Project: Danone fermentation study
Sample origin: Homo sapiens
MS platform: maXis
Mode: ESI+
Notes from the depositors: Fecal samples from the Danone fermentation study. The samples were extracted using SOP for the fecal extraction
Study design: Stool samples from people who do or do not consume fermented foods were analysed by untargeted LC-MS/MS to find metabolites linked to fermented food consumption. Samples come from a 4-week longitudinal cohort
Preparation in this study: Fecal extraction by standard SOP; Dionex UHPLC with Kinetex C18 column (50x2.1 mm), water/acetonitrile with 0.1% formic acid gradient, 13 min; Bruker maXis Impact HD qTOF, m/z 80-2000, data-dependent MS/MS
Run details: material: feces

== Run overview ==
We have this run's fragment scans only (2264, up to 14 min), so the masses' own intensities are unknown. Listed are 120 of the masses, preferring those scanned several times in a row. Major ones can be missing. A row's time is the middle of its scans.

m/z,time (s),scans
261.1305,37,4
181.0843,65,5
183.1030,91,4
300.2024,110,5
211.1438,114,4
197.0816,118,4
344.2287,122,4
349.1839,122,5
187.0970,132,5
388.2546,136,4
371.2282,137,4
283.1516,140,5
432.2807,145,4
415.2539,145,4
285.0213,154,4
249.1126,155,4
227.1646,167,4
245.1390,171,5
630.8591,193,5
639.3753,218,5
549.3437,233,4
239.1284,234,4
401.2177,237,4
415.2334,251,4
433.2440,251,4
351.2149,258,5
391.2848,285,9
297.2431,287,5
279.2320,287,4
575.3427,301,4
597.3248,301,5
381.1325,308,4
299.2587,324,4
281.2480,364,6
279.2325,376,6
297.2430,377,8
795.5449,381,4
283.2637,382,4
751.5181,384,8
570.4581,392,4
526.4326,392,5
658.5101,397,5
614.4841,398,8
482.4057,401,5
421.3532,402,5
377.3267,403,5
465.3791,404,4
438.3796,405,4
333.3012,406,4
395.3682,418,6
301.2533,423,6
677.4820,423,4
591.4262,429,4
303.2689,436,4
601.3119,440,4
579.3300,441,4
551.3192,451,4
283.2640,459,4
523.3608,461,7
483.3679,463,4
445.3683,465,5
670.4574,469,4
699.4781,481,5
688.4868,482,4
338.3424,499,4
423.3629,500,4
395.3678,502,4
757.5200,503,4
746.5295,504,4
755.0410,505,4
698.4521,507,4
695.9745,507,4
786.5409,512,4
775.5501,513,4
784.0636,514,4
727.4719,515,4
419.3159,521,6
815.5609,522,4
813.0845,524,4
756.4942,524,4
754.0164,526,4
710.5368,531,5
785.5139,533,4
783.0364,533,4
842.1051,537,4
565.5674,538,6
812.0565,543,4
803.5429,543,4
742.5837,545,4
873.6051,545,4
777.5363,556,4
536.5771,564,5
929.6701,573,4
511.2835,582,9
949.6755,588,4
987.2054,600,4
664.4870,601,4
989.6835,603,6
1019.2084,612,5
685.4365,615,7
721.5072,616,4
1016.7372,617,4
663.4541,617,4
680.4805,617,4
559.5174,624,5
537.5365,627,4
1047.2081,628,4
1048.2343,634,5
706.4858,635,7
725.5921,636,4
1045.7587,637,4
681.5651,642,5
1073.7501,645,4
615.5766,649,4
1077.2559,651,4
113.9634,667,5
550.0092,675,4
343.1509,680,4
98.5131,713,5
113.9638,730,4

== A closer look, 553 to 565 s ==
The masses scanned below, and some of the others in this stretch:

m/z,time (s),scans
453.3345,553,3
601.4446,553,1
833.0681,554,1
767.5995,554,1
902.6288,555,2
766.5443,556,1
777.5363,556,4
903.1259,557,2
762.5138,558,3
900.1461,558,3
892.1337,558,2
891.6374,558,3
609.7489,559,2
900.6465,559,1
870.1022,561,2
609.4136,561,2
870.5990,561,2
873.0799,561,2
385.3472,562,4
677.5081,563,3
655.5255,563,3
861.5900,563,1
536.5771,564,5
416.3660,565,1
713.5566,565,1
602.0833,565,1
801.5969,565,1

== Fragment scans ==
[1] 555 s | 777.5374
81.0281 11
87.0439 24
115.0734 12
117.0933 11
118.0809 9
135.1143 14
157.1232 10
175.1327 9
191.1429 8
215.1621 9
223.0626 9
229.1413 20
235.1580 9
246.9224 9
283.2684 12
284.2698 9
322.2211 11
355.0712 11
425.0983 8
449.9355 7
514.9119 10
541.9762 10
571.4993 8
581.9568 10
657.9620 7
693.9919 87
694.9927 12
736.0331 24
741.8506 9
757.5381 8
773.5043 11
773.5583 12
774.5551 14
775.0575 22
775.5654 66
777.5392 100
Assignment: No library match. Formula: undetermined. Small ions: 157.1232 C9H17O2+, 87.0439 C4H7O2+.

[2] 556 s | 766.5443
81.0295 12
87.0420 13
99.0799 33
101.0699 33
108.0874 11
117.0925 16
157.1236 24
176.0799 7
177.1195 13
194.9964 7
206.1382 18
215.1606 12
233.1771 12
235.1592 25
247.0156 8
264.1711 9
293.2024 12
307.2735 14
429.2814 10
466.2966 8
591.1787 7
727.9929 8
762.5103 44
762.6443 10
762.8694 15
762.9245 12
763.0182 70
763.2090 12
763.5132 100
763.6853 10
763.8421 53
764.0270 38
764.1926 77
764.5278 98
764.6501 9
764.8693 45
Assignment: Tentative composition C43H77NO8P+. A better scan would help confirm this.

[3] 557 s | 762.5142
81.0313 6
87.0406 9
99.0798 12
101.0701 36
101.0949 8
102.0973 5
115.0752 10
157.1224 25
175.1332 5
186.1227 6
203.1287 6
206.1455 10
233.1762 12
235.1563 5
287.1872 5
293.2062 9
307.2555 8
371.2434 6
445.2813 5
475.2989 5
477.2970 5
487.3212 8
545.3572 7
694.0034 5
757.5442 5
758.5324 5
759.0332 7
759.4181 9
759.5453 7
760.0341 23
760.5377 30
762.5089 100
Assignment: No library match. Formula: undetermined. Small ions: 157.1224 C9H17O2+, 101.0701 C4H9N2O+.

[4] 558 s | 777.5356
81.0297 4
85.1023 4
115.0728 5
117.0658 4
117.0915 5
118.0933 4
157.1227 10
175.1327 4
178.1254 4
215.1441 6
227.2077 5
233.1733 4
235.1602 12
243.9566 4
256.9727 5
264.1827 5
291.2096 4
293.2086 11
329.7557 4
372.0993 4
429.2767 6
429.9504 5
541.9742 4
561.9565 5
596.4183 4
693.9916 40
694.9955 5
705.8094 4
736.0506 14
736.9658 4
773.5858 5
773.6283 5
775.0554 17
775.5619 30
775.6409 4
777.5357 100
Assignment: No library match. Formula: undetermined. Small ions: 157.1227 C9H17O2+, 117.0915 C6H13O2+.

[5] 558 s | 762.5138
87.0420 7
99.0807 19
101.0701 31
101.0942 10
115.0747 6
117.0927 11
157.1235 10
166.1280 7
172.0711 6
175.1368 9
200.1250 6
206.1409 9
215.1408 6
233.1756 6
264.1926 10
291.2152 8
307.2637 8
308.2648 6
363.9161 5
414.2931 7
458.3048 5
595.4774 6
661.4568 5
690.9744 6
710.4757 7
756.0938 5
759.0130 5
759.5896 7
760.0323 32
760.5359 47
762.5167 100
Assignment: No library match. Formula: undetermined. Small ions: 172.0711 C6H10N3O3+, 101.0701 C4H9N2O+, 99.0807 C6H11O+.

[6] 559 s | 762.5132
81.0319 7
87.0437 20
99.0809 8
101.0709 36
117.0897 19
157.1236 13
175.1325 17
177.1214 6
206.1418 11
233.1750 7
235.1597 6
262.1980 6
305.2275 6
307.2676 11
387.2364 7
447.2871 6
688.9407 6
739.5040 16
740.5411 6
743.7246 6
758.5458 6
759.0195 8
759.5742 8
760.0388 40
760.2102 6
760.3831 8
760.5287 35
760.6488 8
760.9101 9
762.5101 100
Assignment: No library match. Formula: undetermined. Small ions: 101.0709 C4H9N2O+, 99.0809 C6H11O+, 87.0437 C4H7O2+.

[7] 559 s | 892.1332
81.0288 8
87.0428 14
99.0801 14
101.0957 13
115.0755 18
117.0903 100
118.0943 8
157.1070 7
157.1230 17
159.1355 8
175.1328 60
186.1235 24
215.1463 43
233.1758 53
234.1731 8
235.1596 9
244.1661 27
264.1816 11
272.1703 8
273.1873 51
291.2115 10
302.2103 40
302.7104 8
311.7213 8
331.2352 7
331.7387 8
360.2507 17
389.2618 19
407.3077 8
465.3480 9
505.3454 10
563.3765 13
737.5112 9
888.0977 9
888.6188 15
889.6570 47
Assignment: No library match. Formula: undetermined. Small ions: 157.1230 C9H17O2+, 115.0755 C6H11O2+.

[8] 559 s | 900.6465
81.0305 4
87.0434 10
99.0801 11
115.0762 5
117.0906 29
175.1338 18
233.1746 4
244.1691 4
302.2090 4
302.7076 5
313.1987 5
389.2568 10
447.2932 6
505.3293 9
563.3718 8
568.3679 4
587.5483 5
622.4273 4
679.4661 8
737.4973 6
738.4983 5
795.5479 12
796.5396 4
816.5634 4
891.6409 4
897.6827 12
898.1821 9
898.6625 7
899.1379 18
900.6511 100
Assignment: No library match. Formula: undetermined. Small ions: 115.0762 C6H11O2+, 87.0434 C4H7O2+.

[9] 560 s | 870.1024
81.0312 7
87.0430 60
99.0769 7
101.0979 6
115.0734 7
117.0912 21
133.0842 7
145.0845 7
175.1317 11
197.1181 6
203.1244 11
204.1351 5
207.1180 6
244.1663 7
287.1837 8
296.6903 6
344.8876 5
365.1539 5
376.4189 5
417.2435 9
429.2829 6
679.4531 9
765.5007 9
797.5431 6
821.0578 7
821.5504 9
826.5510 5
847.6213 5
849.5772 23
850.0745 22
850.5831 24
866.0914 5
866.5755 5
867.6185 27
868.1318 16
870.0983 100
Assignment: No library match. Formula: undetermined. Small ions: 117.0912 C6H13O2+, 87.0430 C4H7O2+.

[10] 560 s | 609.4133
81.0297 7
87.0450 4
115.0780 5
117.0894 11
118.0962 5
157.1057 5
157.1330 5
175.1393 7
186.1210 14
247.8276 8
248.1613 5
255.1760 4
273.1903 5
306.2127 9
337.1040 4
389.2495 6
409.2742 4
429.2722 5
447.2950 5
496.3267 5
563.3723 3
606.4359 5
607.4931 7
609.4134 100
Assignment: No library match. Formula: undetermined. Mass differences fit C2H6O to 563.3723. Small ions: 87.0450 C4H7O2+.

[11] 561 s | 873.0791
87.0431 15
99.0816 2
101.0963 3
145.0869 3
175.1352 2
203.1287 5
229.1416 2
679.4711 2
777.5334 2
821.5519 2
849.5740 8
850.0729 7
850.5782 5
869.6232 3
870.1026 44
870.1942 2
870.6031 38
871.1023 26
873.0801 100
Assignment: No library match. Formula: undetermined. Small ions: 101.0963 C6H13O+, 87.0431 C4H7O2+.

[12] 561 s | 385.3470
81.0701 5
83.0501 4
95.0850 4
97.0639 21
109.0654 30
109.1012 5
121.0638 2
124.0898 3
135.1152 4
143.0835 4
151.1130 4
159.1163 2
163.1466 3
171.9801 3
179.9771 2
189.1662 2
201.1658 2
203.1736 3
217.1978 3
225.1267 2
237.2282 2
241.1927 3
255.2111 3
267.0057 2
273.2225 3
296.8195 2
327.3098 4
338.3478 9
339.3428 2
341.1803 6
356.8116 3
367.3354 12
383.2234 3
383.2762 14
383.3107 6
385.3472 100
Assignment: Composition C27H45O+; not identified further. Estimated probability 1.00. Likely class: Steroids and steroid derivatives.
Peaks: 81.0701 C6H9+; 83.0501 C5H7O+; 95.0850 C7H11+; 97.0639 C6H9O+; 109.0654 C7H9O+; 109.1012 C8H13+; 121.0638 C8H9O+; 159.1163 C12H15+; 255.2111 C19H27+; 273.2225 C19H29O+; 367.3354 C27H43+ loss of H2O; 385.3472 C27H45O+ precursor

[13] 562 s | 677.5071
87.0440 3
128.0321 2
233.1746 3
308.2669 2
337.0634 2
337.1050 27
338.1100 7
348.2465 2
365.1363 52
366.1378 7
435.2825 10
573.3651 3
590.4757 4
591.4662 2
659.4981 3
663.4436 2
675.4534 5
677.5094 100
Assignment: Tentative composition C37H70N2NaO7+.

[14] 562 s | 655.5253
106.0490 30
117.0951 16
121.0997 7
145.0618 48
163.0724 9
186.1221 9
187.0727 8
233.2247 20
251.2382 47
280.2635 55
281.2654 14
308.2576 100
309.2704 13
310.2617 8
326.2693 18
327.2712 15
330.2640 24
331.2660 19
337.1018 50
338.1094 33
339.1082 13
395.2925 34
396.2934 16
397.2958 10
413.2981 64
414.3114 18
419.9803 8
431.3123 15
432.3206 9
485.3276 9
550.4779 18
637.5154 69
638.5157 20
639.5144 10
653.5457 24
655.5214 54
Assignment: Ion C37H71N2O7+, likely [M+H]+ of C37H70N2O7; structure open. Estimated probability 0.96. Likely class: Carboxylic acids and derivatives.
Peaks: 106.0490 C3H8NO3+; 233.2247 C17H29+; 251.2382 C17H31O+; 280.2635 C18H34NO+; 308.2576 C19H34NO2+; 326.2693 C19H36NO3+; 330.2640 C18H36NO4+; 395.2925 C22H39N2O4+; 413.2981 C22H41N2O5+; 431.3123 C22H43N2O6+; 637.5154 C37H69N2O6+ loss of H2O; 655.5214 C37H71N2O7+ precursor

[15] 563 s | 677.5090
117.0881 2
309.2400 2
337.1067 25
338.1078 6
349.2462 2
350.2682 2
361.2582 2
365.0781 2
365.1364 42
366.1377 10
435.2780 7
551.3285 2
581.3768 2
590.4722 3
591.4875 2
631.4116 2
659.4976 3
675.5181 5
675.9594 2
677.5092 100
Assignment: Comes out with scan 14, and the two masses fit one molecule, C37H70N2O7, as [M+H]+ there and [M+Na]+ here. The ion is then C37H70N2NaO7+.

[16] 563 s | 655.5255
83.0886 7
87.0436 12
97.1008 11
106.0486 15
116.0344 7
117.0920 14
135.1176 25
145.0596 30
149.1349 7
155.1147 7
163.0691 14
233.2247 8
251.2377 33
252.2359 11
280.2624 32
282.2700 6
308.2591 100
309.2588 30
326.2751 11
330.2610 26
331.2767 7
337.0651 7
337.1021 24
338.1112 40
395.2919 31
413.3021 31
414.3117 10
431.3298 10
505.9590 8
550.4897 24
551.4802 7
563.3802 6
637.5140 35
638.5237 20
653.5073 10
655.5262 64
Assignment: Ion C37H71N2O7+, likely [M+H]+ of C37H70N2O7; structure open. Estimated probability 0.96. Likely class: Carboxylic acids and derivatives.
Peaks: 87.0436 C4H7O2+; 97.1008 C7H13+; 116.0344 C4H6NO3+; 135.1176 C10H15+; 145.0596 C5H9N2O3+; 233.2247 C17H29+; 251.2377 C17H31O+; 280.2624 C18H34NO+; 308.2591 C19H34NO2+; 309.2588 C23H33+; 395.2919 C22H39N2O4+; 413.3021 C22H41N2O5+; 551.4802 C33H63N2O4+; 637.5140 C37H69N2O6+ loss of H2O; 638.5237 C37H70N2O6+•; 655.5262 C37H71N2O7+ precursor

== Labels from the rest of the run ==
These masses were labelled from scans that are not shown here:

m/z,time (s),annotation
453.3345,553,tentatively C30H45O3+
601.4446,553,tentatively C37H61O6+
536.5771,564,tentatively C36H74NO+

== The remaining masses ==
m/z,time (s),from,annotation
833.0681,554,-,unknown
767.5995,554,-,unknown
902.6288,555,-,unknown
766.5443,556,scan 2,tentatively C43H77NO8P+
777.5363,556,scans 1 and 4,unknown
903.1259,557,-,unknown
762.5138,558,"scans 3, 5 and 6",unknown
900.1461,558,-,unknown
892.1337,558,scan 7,unknown
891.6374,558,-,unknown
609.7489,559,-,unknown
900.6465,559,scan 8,unknown
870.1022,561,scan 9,unknown
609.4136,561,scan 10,unknown
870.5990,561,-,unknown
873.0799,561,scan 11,unknown
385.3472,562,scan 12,C27H45O+
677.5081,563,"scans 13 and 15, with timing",probably [M+Na]+ of the molecule that gives 655.5255 (C37H70N2O7)
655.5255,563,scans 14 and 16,probably C37H70N2O7 [M+H]+
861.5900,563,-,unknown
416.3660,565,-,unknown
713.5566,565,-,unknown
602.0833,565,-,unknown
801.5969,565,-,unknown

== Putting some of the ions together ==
- At 563 s, 2 masses probably come from one molecule, C37H70N2O7: 655.5255 [M+H]+ and 677.5081 [M+Na]+.